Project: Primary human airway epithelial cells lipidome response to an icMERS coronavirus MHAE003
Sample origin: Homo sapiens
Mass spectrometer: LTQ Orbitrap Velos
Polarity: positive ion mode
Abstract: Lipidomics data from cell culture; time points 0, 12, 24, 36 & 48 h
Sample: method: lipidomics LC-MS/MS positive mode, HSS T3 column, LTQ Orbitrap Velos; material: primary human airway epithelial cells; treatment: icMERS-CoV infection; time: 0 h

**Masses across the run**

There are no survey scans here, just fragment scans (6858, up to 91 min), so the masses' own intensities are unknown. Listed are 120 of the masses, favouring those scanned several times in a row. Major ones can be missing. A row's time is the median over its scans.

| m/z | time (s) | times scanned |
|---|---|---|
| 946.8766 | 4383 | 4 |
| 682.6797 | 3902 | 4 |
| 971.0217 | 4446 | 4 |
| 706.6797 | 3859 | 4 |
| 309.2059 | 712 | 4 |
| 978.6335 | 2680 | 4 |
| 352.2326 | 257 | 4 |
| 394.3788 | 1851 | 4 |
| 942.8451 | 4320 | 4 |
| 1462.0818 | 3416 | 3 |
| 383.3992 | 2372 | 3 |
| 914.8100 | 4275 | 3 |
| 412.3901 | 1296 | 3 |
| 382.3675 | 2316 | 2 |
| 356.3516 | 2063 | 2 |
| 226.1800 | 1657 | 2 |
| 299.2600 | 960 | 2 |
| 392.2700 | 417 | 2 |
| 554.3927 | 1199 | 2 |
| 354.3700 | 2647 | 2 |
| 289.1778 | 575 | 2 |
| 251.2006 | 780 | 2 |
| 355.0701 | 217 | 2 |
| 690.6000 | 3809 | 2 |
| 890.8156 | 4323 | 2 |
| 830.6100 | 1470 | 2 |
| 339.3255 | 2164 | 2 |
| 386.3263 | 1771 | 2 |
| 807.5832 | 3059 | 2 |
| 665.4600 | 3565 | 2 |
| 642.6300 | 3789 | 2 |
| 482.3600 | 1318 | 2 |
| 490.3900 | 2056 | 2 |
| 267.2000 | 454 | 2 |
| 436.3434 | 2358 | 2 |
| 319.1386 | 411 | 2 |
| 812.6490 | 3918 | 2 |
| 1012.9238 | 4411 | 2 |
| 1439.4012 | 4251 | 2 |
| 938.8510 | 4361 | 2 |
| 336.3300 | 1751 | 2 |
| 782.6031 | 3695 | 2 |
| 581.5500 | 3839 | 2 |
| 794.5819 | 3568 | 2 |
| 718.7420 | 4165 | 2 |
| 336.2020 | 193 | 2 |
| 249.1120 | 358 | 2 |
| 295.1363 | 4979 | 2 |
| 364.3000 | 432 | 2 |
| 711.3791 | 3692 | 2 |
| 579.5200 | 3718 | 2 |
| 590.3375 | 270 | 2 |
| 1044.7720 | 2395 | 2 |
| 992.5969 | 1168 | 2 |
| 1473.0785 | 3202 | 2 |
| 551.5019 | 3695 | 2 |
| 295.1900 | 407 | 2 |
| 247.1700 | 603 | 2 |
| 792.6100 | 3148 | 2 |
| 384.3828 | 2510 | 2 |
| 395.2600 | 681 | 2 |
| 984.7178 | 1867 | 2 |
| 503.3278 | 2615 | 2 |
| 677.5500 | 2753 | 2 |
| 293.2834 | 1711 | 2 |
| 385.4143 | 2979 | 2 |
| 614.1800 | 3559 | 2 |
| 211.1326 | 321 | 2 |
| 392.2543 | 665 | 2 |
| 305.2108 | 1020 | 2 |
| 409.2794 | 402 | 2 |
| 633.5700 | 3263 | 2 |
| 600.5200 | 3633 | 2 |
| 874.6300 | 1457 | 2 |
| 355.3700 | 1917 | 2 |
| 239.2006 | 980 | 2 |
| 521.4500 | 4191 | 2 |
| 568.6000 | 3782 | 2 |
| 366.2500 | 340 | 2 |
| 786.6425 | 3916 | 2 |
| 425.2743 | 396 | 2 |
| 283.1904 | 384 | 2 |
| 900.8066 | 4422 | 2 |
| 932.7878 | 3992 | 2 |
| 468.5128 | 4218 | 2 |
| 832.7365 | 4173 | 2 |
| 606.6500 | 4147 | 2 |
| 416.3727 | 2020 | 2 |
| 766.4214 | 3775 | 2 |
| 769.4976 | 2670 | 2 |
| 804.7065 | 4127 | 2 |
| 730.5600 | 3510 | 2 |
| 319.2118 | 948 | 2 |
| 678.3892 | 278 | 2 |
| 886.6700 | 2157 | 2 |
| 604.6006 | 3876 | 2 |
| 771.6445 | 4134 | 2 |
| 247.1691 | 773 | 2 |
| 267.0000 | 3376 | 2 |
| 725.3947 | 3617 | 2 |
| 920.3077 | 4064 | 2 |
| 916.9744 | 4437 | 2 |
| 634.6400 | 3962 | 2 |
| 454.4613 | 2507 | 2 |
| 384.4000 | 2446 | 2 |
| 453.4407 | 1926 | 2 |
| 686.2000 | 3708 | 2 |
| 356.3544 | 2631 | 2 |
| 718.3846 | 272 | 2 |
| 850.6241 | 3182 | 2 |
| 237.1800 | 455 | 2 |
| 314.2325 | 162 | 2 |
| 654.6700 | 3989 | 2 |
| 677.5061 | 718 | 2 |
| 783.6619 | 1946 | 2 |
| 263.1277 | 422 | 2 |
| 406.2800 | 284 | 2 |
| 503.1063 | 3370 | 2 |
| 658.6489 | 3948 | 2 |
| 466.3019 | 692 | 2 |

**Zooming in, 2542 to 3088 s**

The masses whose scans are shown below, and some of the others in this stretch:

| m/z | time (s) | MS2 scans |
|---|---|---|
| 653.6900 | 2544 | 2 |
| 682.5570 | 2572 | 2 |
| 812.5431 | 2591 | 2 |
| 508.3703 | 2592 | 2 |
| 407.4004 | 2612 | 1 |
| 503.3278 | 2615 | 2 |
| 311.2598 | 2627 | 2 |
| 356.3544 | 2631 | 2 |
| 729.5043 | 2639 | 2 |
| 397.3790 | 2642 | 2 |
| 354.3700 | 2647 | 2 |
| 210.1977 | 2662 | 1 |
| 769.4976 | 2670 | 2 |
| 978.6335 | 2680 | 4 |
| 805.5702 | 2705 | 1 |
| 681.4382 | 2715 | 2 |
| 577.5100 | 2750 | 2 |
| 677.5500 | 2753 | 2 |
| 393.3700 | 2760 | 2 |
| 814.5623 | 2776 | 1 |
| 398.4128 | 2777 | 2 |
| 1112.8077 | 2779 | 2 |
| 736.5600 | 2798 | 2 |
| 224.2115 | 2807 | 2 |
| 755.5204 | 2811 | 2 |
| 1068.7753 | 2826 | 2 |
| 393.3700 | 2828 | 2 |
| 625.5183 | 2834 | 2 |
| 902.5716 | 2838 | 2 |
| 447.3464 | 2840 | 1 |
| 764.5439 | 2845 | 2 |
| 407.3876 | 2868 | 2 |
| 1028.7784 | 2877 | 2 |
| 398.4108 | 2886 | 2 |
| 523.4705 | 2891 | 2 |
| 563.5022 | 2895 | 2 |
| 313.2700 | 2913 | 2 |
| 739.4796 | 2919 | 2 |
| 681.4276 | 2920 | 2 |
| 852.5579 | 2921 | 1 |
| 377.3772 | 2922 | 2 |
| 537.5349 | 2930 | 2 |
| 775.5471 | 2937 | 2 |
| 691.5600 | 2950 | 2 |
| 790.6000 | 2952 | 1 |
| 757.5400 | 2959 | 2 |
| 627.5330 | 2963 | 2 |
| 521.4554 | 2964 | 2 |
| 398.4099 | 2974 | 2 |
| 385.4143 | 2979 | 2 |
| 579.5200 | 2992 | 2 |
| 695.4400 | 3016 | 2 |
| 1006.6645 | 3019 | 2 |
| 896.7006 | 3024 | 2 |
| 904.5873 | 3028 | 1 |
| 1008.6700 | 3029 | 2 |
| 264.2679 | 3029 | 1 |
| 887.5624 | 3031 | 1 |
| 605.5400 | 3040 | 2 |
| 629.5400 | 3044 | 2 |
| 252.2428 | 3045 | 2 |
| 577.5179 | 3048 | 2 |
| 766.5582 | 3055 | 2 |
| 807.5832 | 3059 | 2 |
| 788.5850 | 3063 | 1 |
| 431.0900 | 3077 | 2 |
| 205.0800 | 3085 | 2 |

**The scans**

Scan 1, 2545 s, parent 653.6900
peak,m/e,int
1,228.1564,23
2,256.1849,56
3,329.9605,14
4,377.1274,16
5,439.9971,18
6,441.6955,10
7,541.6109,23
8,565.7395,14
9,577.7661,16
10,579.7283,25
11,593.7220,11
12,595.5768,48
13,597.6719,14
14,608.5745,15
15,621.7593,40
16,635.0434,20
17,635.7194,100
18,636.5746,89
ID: Likely inorganic or metal-containing ion. Confidence 0.65.

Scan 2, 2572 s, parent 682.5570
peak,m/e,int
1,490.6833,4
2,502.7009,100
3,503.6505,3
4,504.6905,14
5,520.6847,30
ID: The ion is C40H76NO7+. A better scan would help confirm this. Much of the strong signal is not assigned to this ion.

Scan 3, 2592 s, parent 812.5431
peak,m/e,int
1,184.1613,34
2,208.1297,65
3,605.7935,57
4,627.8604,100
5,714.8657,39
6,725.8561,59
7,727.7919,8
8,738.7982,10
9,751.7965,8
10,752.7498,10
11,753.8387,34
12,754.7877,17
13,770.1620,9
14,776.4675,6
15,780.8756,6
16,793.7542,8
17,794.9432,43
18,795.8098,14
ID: Ion formula probably C44H79NO10P+. Much of the strong signal is not assigned to this ion.

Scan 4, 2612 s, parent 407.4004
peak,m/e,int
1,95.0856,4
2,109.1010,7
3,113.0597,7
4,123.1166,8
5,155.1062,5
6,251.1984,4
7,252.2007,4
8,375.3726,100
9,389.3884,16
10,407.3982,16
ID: Tentative formulas, best first: C26H51N2O+, score 0.77. Assuming C26H51N2O+: fragment formulas: 389.3884 C26H49N2+, 375.3726 C25H47N2+, 123.1166 C9H15+, 109.1010 C8H13+, 95.0856 C7H11+.

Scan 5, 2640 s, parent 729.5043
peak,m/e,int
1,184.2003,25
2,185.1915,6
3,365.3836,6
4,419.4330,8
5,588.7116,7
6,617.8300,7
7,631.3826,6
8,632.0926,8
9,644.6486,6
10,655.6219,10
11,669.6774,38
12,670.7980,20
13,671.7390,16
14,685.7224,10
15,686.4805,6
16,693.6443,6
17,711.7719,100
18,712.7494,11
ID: The ion is C40H74O9P+. A better scan would help confirm this. Much of the strong signal is not assigned to this ion.

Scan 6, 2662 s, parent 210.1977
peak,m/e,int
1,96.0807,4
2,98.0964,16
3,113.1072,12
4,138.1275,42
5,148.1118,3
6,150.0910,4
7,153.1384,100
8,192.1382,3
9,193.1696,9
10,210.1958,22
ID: C12H24N3+; most likely C12H23N3 as [M+H]+. No structure assigned. Confidence 0.85.
Assigned peaks:
98.0964: C6H12N+ (loss of C6H12N2)
113.1072: C6H13N2+ (loss of C6H11N)
138.1275: C9H16N+ (loss of C3H8N2)
153.1384: C9H17N2+ (loss of C3H7N)
193.1696: C12H21N2+ (loss of NH3)
210.1958: precursor

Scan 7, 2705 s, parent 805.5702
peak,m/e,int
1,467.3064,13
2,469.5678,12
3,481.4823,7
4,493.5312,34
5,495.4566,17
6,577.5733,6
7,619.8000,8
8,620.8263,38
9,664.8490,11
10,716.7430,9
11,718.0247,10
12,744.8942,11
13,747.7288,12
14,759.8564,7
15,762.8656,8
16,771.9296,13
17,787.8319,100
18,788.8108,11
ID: Ion formula probably C42H82N2O10P+. Much of the strong signal is not assigned to this ion.

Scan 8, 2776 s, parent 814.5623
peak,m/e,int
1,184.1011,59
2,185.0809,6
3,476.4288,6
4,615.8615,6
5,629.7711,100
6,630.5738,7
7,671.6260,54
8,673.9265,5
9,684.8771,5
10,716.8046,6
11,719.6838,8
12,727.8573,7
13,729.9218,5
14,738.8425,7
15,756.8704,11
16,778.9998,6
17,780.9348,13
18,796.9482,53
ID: Ion formula probably C44H81NO10P+. A better scan would help confirm this. Much of the strong signal is not assigned to this ion.

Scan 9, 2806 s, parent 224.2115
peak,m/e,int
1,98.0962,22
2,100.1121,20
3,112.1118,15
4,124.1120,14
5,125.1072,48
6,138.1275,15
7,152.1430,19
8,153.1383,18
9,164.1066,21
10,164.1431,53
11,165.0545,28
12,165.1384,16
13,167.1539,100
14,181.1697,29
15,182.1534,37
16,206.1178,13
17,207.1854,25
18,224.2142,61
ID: Ion formula probably C13H26N3+. The call may need more than this one scan. Confidence 0.79.
Assigned peaks:
98.0962: C6H12N+ (loss of C7H14N2)
100.1121: C6H14N+ (loss of C7H12N2)
112.1118: C7H14N+ (loss of C6H12N2)
124.1120: C8H14N+ (loss of C5H12N2)
125.1072: C7H13N2+ (loss of C6H13N)
138.1275: C9H16N+ (loss of C4H10N2)
152.1430: C10H18N+ (loss of C3H8N2)
153.1383: C9H17N2+ (loss of C4H9N)
164.1431: C11H18N+ (loss of C2H8N2)
165.1384: C10H17N2+ (loss of C3H9N)
167.1539: C10H19N2+ (loss of C3H7N)
181.1697: C11H21N2+ (loss of C2H5N)
207.1854: C13H23N2+ (loss of NH3)
224.2142: precursor

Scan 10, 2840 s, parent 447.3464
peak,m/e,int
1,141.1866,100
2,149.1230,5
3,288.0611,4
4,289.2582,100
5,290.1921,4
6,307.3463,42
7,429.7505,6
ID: Ion formula probably C28H47O4+. Much of the strong signal is not assigned to this ion.

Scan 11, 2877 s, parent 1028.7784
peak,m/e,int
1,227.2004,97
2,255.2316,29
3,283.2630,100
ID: Ion formula probably C54H110NO16+. Confidence 0.58.
Assigned peaks:
227.2004: C14H27O2+
255.2316: C16H31O2+
283.2630: C18H35O2+
Ranked candidates for C54H106O16 [M+NH4]+:
CCCCCCCCCCCCCCCC(=O)OCCOCCOCCOCCOCCOCCOCCOCCOCCOCCOCCOCCOCCOC(=O)CCCCCCCCCCC (in silico): 0.21
not listed: 0.79

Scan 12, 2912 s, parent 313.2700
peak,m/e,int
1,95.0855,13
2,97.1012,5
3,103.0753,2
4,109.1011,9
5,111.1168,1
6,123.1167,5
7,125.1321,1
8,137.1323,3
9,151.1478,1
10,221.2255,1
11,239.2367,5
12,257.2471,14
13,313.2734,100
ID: Fragments with one fitting formula: 111.1168 C8H15+, 109.1011 C8H13+, 97.1012 C7H13+, 95.0855 C7H11+.

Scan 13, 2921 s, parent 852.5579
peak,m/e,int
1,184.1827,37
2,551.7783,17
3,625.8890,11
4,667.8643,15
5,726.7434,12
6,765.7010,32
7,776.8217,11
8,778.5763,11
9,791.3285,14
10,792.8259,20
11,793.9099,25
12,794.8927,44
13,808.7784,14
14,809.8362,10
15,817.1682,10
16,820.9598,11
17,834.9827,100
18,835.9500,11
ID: Ion formula probably C43H83NO13P+. Much of the strong signal is not assigned to this ion.

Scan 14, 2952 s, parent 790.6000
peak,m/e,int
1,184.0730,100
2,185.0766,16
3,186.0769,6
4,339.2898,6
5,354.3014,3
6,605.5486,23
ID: C43H85NO9P+; most likely C43H84NO9P as [M+H]+. No structure assigned. Confidence 0.70.
Assigned peaks:
184.0730: C5H15NO4P+
339.2898: C21H39O3+
605.5486: C39H73O4+ (loss of C4H12NO5P)

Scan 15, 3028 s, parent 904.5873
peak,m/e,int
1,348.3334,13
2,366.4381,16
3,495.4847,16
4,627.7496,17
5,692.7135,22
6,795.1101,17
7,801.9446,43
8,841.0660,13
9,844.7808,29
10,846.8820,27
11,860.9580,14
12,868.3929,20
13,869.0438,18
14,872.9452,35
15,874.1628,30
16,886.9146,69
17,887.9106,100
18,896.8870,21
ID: Ion formula probably C47H87NO13P+. Another ion of the same compound would help confirm this. Much of the strong signal is not assigned to this ion.

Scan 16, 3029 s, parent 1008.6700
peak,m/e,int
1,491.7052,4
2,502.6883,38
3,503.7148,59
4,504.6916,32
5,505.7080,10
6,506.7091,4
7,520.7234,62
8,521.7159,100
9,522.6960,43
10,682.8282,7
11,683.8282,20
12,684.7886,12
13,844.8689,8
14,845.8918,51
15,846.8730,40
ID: Ion formula probably C52H96NO17+. What was isolated is the M+2 isotope of that ion.

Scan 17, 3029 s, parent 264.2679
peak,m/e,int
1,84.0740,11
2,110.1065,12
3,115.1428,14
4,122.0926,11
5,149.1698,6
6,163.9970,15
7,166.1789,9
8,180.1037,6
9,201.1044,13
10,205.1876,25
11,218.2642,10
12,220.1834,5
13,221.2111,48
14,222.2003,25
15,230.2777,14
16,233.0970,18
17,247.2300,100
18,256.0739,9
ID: Ion formula probably C18H34N+. Much of the strong signal is not assigned to this ion.

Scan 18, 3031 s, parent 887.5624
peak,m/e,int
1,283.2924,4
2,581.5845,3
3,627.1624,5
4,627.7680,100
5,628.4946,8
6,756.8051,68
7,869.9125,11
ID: Ion formula probably C52H80NaO10+. Much of the strong signal is not assigned to this ion.

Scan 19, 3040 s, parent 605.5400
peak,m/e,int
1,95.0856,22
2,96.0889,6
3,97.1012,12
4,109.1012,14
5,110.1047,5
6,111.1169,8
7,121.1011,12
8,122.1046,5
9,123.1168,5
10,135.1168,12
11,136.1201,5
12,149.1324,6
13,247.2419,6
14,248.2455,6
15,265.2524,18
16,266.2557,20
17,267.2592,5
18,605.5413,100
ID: Fragments with one fitting formula: 149.1324 C11H17+, 135.1168 C10H15+, 123.1168 C9H15+, 121.1011 C9H13+, 111.1169 C8H15+, 109.1012 C8H13+, 97.1012 C7H13+, 95.0856 C7H11+.

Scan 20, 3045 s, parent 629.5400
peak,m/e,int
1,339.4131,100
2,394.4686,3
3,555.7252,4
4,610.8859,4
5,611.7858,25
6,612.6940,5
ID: Ion formula probably C41H71O4+. What was isolated is the M+2 isotope of that ion.

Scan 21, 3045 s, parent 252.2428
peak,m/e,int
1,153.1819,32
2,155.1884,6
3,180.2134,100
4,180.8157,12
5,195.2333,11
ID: The ion is C15H30N3+. A better scan would help confirm this. Much of the strong signal is not assigned to this ion.

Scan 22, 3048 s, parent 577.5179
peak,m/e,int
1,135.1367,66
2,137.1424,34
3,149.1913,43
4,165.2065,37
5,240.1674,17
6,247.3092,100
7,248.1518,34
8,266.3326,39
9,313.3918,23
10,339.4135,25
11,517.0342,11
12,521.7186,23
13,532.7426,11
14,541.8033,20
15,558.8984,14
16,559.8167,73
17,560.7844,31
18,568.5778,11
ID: The ion is C37H69O4+. A better scan would help confirm this.

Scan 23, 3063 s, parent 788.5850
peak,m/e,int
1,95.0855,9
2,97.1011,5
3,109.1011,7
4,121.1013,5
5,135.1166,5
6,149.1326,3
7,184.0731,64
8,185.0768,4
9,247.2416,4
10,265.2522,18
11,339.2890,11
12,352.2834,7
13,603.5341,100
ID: Fragments with one fitting formula: 109.1011 C8H13+, 97.1011 C7H13+, 95.0855 C7H11+.

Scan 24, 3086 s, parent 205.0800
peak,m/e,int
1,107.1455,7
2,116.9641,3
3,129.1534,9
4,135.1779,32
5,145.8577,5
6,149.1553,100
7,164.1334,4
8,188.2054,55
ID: Ion formula probably C6H10N6NaO+. Much of the strong signal is not assigned to this ion.

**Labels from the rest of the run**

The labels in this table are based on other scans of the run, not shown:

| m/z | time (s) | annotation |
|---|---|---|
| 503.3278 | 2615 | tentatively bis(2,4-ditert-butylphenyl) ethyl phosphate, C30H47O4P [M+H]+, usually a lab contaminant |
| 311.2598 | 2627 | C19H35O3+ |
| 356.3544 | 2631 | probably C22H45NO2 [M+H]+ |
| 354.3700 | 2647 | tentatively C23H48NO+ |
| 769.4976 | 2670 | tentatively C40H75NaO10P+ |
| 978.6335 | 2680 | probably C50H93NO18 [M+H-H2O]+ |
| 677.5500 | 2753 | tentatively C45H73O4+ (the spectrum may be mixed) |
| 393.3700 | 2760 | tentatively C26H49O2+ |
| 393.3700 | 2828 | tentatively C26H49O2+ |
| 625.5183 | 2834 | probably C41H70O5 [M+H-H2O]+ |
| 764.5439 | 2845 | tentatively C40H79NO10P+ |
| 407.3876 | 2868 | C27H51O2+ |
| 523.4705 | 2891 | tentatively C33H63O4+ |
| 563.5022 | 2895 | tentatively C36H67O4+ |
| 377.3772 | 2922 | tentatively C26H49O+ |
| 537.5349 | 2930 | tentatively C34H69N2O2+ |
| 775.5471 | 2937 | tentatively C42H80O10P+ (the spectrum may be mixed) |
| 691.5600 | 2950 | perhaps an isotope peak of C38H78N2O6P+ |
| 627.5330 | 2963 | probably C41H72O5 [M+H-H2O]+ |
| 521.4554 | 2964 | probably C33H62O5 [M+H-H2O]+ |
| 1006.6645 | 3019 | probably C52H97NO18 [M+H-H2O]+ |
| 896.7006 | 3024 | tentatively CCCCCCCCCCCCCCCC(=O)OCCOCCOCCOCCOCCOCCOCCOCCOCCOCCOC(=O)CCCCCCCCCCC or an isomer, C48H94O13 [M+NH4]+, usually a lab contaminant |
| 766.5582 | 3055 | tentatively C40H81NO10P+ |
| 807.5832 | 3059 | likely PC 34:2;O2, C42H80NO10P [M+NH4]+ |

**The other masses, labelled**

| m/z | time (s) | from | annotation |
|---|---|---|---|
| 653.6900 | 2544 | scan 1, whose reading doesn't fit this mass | unassigned |
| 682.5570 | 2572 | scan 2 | probably C40H76NO7+ (the spectrum may be mixed) |
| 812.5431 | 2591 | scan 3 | tentatively C44H79NO10P+ (the spectrum may be mixed) |
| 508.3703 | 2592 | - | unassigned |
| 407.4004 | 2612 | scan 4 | unassigned |
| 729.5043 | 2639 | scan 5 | probably C40H74O9P+ (the spectrum may be mixed) |
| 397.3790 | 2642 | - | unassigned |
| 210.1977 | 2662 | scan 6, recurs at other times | probably C12H23N3 [M+H]+ (perhaps background, or a peak's tail) |
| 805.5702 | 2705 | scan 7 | tentatively C42H82N2O10P+ (the spectrum may be mixed) |
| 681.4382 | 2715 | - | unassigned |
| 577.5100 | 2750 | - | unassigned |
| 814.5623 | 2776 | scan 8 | tentatively C44H81NO10P+ (the spectrum may be mixed) |
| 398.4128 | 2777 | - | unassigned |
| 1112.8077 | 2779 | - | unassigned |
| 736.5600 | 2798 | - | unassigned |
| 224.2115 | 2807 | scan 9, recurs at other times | tentatively C13H26N3+ (perhaps background, or a peak's tail) |
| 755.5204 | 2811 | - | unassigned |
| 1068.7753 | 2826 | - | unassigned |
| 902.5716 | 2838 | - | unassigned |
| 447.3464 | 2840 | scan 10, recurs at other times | tentatively C28H47O4+ (the spectrum may be mixed) (perhaps background, or a peak's tail) |
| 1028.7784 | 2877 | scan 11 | tentatively C54H110NO16+ |
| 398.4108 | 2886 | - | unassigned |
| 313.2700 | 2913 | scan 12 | unassigned |
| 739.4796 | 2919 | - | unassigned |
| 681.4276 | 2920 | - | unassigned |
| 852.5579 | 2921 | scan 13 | tentatively C43H83NO13P+ (the spectrum may be mixed) |
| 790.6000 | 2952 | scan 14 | probably C43H84NO9P [M+H]+ |
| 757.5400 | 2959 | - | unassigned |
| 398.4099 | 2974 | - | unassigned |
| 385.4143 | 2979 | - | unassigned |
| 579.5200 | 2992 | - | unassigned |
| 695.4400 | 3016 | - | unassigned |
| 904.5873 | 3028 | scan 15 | tentatively C47H87NO13P+ (the spectrum may be mixed) |
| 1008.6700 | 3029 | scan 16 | perhaps an isotope peak of C52H96NO17+ |
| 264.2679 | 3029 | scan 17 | tentatively C18H34N+ (the spectrum may be mixed) |
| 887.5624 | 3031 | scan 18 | tentatively C52H80NaO10+ (the spectrum may be mixed) |
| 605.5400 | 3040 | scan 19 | unassigned |
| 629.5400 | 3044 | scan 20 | perhaps an isotope peak of C41H71O4+ |
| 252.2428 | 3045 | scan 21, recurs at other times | probably C15H30N3+ (the spectrum may be mixed) (perhaps background, or a peak's tail) |
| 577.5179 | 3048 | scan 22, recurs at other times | probably C37H69O4+ (perhaps background, or a peak's tail) |
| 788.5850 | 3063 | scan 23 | unassigned |
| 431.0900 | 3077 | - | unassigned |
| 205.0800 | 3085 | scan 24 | tentatively C6H10N6NaO+ (the spectrum may be mixed) |